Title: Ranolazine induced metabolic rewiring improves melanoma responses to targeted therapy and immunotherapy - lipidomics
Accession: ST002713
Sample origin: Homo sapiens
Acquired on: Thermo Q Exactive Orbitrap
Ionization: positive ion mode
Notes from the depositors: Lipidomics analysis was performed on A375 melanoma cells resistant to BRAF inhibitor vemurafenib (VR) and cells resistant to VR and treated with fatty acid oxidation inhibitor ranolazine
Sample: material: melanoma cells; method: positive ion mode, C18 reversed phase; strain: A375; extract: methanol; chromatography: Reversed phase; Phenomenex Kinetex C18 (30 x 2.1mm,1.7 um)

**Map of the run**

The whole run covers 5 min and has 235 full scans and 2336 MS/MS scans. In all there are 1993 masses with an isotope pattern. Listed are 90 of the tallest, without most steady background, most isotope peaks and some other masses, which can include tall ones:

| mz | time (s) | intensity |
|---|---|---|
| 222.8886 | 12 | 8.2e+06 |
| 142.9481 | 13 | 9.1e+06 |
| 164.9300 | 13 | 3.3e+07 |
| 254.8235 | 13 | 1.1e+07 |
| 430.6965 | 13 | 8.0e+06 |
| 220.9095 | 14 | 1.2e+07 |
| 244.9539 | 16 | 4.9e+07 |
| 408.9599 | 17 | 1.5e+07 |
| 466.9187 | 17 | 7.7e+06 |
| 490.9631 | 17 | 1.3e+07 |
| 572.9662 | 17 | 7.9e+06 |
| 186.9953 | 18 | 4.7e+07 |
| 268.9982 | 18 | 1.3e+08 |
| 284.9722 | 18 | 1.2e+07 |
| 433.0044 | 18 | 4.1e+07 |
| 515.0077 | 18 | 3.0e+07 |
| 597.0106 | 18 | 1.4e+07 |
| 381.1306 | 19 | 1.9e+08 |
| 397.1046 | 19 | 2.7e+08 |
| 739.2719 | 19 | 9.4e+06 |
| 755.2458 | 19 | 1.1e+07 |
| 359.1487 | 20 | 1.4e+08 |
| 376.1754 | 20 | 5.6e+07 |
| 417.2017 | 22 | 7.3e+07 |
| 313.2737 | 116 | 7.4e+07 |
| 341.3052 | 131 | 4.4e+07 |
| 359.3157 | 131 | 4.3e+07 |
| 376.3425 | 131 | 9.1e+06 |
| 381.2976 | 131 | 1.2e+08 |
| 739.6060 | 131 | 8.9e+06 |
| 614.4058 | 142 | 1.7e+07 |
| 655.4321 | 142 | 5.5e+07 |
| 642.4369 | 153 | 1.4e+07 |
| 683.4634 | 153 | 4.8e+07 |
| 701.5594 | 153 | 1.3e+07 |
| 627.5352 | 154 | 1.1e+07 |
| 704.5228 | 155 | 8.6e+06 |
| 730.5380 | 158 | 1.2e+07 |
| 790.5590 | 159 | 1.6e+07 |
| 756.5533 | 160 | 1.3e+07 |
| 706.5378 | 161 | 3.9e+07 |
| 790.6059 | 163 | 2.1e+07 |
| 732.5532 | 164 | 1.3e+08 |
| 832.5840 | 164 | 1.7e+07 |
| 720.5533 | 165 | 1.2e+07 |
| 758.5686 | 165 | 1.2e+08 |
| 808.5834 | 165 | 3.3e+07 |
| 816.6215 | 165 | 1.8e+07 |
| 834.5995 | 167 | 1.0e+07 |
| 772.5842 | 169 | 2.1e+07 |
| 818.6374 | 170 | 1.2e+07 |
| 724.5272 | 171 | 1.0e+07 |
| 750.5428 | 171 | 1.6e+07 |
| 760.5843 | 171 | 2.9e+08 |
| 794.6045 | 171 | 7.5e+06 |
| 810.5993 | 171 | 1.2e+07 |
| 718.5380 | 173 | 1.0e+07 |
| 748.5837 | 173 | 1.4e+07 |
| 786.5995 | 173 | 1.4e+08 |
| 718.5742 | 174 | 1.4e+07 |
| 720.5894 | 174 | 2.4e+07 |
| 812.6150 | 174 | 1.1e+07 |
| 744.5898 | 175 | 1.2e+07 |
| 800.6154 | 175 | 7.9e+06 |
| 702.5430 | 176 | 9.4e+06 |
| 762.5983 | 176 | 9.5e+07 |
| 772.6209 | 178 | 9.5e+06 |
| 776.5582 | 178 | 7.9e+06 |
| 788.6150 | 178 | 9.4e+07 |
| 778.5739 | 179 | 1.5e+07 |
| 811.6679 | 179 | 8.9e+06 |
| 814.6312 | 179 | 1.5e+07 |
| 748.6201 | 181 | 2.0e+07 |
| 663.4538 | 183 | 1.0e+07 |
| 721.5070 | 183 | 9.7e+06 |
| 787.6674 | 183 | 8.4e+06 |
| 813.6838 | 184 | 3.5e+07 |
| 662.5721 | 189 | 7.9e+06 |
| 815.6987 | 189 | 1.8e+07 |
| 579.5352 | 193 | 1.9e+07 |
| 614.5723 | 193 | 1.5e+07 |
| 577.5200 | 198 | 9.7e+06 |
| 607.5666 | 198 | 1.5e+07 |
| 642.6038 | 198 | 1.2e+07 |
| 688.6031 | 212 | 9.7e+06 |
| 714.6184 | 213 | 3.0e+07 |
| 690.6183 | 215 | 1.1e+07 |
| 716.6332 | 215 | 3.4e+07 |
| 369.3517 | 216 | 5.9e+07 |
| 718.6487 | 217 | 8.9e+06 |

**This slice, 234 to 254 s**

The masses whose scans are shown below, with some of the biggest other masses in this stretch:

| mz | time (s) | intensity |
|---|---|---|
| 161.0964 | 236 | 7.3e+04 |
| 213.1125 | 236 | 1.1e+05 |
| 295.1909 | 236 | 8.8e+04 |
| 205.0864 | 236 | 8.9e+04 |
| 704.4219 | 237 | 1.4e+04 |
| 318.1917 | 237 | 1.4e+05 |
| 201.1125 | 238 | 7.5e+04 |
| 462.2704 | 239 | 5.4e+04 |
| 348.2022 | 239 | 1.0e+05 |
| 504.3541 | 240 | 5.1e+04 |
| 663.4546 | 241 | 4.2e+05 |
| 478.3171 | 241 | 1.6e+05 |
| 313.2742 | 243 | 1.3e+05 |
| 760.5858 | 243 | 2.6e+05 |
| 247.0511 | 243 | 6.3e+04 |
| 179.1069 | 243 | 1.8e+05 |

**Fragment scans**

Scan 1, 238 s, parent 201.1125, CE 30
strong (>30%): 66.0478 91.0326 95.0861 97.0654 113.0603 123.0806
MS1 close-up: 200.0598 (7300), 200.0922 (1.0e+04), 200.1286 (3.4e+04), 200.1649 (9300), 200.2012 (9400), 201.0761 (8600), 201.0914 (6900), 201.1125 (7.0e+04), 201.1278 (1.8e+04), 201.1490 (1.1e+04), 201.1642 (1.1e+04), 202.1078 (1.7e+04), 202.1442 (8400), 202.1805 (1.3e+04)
The ion is C10H17O4+. Confidence 0.99.
Assigned peaks: 95.0861 C7H11+ | 97.0654 C6H9O+ | 113.0603 C6H9O2+ | 123.0806 C8H11O+

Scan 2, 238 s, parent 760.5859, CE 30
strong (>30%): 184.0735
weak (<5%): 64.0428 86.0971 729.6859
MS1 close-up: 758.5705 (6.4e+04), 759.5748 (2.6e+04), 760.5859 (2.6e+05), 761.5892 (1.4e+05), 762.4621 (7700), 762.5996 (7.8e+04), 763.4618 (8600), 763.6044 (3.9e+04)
Ion C42H83NO8P+, likely [M+H]+ of C42H82NO8P; structure open. Confidence 0.95. Class: Glycerophospholipids.
Assigned peaks: 184.0735 C5H15NO4P+

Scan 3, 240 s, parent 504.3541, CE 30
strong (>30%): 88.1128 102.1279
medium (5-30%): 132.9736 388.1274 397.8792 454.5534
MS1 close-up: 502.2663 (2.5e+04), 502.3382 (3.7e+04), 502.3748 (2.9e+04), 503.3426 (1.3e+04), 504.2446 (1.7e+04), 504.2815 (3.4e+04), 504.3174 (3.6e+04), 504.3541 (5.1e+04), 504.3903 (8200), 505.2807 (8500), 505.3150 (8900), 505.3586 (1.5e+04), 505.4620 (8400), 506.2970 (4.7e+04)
Fragments with one fitting formula: 102.1279 C6H16N+, 88.1128 C5H14N+. Tentative formulas, best first: C26H50NO8+, score 0.34. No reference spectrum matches. The spectrum may be mixed.

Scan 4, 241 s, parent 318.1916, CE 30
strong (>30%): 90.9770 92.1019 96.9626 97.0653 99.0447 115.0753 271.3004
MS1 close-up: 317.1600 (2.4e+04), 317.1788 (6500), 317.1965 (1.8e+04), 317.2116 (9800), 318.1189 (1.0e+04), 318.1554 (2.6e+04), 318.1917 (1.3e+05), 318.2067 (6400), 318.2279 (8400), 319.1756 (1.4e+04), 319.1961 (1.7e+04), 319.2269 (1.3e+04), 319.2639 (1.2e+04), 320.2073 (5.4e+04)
Tentative composition C15H28NO6+. This scan alone may not settle the call. Much of the strong signal is not assigned to this ion.

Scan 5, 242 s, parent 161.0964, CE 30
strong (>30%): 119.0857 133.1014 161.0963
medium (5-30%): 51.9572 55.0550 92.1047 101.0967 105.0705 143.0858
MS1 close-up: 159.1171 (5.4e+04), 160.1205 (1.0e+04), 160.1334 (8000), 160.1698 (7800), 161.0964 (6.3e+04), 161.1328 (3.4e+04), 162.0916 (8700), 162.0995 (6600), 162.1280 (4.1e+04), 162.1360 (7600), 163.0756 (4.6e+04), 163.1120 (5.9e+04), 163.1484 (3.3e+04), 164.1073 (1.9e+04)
The ion is C11H13O+. Confidence 1.00.
Assigned peaks: 55.0550 C4H7+ | 105.0705 C8H9+ | 119.0857 C9H11+ | 133.1014 C10H13+ | 143.0858 C11H11+ | 161.0963 precursor

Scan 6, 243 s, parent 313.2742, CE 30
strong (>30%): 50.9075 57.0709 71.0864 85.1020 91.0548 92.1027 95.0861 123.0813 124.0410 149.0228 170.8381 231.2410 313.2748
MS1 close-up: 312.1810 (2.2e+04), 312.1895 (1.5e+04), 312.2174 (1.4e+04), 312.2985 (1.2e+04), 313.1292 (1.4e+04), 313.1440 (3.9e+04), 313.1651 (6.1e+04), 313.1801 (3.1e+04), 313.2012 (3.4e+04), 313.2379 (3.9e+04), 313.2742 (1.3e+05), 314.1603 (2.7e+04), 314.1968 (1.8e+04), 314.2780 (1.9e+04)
The ion is C19H37O3+. Confidence 0.94.
Assigned peaks: 57.0709 C4H9+ | 71.0864 C5H11+ | 85.1020 C6H13+ | 91.0548 C7H7+ | 95.0861 C7H11+ | 123.0813 C8H11O+ | 313.2748 precursor

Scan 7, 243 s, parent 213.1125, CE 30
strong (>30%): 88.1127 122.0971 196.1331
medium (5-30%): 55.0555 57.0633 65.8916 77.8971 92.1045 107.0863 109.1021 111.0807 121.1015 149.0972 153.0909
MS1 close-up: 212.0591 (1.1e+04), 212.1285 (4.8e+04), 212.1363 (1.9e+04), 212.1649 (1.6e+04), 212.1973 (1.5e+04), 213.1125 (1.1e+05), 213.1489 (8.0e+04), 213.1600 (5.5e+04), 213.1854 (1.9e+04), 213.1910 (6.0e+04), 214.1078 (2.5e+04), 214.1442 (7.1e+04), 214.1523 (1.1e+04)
Tentative composition C11H17O4+. This spectrum alone may not be enough to confirm it. Much of the strong signal is not assigned to this ion. The spectrum may be mixed.

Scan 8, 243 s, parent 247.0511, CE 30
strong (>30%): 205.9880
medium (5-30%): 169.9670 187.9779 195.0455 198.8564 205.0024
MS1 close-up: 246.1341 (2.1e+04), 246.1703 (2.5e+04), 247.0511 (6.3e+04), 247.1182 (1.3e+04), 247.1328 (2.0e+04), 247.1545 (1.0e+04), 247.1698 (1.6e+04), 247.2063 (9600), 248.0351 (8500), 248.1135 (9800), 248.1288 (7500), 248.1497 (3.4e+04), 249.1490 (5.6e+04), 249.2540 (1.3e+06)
Reads as inorganic or metal-containing ion. Confidence 0.80. The spectrum may be mixed.

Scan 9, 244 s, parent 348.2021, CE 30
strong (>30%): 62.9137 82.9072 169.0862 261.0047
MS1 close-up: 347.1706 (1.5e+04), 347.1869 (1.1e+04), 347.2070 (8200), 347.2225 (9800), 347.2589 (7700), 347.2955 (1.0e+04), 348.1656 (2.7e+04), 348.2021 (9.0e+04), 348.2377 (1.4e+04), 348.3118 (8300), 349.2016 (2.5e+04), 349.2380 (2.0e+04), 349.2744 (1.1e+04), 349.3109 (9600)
Tentative composition C16H30NO7+. Much of the strong signal is not assigned to this ion.

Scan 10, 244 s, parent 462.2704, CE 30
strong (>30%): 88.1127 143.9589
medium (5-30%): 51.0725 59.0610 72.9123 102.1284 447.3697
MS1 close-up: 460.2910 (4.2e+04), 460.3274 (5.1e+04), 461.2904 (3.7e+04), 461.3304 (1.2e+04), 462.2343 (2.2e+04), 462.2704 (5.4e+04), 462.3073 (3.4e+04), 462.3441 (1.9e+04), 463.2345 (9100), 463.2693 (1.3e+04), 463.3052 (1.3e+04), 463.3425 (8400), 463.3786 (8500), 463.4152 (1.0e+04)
Fragments with one fitting formula: 102.1284 C6H16N+, 88.1127 C5H14N+, 59.0610 C2H7N2+. No confident formula. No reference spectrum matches. The spectrum may be mixed.

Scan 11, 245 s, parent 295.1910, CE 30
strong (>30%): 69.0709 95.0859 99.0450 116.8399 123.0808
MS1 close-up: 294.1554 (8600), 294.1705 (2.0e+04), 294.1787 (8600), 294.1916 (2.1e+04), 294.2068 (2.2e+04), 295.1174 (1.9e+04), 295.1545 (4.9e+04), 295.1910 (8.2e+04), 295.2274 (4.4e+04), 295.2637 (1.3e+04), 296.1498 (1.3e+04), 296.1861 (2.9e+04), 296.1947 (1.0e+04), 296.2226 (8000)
Tentative composition C17H27O4+. Confidence 0.83. The spectrum may be mixed.
Assigned peaks: 69.0709 C5H9+ | 95.0859 C7H11+ | 99.0450 C5H7O2+ | 123.0808 C8H11O+
Chance of each structure for C17H26O4 [M+H]+: CCC1OC(=O)C(C)C(=O)C(C)CC(C)C(=O)C=CC1C (14%) | C=CCC1CC1(C)OC(=O)CC(C(=O)OC)C1CCCC1 (4%) | CCOC(OCC)C1C=C(COC2=CC(=O)CC2)CCC1 (3%) | not listed (79%)

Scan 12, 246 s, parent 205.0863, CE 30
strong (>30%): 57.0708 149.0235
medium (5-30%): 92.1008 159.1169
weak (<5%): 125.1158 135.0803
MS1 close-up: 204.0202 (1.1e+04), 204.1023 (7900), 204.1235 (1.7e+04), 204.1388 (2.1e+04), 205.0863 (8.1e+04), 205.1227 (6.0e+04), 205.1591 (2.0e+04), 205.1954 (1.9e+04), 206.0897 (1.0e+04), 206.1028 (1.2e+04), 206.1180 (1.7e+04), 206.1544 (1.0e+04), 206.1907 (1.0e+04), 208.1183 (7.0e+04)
The ion is C12H13O3+. Confidence 0.97.
Assigned peaks: 57.0708 C4H9+ | 149.0235 C8H5O3+

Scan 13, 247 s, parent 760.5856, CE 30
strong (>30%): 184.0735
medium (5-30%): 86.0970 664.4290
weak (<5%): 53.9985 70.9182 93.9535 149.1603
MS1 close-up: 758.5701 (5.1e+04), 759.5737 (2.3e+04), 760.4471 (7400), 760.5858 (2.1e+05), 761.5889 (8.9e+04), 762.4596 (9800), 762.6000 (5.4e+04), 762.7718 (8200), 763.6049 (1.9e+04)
phosphatidylcholine; PC 34:1; C42H82NO8P; [M+H]+.
Assigned peaks: 86.0970 C5H12N+ | 184.0735 C5H15NO4P+

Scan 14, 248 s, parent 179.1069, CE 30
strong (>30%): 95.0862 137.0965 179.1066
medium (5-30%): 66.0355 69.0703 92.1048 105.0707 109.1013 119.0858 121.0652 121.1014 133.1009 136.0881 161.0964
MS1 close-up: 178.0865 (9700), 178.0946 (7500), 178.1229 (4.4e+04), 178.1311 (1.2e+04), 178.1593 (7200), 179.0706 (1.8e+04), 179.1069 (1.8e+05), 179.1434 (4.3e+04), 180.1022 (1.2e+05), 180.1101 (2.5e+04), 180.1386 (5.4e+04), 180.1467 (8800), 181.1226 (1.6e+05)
The ion is C11H15O2+. Confidence 1.00.
Assigned peaks: 69.0703 C5H9+ | 95.0862 C7H11+ | 105.0707 C8H9+ | 109.1013 C8H13+ | 119.0858 C9H11+ | 121.0652 C8H9O+ | 121.1014 C9H13+ | 136.0881 C9H12O+• | 137.0965 C9H13O+ | 161.0964 C11H13O+ | 179.1066 precursor

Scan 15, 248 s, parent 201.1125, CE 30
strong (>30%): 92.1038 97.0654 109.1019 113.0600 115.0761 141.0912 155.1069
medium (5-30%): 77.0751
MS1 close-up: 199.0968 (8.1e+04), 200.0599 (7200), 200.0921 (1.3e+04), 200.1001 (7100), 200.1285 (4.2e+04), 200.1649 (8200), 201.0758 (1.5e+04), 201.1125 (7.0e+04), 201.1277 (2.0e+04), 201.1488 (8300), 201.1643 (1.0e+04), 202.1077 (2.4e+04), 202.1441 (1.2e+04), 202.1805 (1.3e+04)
The ion is C10H17O4+. Confidence 0.99.
Assigned peaks: 97.0654 C6H9O+ | 109.1019 C8H13+ | 113.0600 C6H9O2+ | 115.0761 C6H11O2+ | 141.0912 C8H13O2+ | 155.1069 C9H15O2+

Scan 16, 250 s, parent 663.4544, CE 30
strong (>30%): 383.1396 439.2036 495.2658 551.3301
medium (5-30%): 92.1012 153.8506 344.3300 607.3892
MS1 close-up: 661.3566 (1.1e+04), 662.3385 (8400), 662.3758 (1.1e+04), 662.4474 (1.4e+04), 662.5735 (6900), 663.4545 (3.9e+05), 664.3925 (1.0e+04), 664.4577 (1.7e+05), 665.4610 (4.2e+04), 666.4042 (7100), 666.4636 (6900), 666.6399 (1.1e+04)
The ion is C42H64O4P+. This scan alone may not settle the call.

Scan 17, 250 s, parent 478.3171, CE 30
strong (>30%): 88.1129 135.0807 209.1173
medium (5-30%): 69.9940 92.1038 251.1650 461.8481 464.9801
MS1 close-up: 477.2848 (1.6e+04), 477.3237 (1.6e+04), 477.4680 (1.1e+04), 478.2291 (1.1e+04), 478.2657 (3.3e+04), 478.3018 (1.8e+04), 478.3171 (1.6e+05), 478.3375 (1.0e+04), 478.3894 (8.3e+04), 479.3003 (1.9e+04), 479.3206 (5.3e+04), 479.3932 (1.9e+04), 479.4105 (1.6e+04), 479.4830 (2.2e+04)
Tentative composition C27H44NO6+. This spectrum alone may not be enough to confirm it. The spectrum may be mixed.

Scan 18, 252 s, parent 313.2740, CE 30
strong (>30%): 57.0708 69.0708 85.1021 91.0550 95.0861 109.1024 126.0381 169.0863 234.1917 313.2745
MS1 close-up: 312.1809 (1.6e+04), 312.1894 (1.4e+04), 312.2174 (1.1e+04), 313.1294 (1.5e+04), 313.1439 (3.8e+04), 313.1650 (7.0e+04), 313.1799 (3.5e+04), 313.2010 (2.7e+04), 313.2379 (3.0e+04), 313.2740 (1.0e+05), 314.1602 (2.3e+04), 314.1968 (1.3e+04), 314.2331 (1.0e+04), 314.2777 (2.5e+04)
Ion C19H37O3+, likely [M+H]+ of C19H36O3; structure open. Confidence 1.00.
Assigned peaks: 57.0708 C4H9+ | 69.0708 C5H9+ | 85.1021 C6H13+ | 91.0550 C7H7+ | 95.0861 C7H11+ | 109.1024 C8H13+ | 313.2745 precursor

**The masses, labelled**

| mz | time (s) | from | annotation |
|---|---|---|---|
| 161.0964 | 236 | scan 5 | C11H13O+ |
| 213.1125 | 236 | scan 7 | tentatively C11H17O4+ (the spectrum may be mixed) |
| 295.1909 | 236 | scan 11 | tentatively C17H27O4+ (the spectrum may be mixed) |
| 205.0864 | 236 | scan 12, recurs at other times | C12H13O3+ (perhaps background, or a peak's tail) |
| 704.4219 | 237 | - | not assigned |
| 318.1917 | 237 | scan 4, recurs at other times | tentatively C15H28NO6+ (the spectrum may be mixed) (perhaps background, or a peak's tail) |
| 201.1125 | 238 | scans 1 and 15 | C10H17O4+ |
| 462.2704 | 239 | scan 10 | not assigned |
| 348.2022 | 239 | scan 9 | tentatively C16H30NO7+ (the spectrum may be mixed) |
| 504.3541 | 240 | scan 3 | not assigned |
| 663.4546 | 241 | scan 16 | probably C42H64O4P+ |
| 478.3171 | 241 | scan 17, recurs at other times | tentatively C27H44NO6+ (the spectrum may be mixed) (perhaps background, or a peak's tail) |
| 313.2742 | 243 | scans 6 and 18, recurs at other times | probably C19H36O3 [M+H]+ (perhaps background, or a peak's tail) |
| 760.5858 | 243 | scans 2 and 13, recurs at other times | PC 34:1, C42H82NO8P [M+H]+ (perhaps background, or a peak's tail) |
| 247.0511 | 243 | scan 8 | probably an inorganic or metal-containing ion |
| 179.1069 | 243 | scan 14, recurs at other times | C11H15O2+ (perhaps background, or a peak's tail) |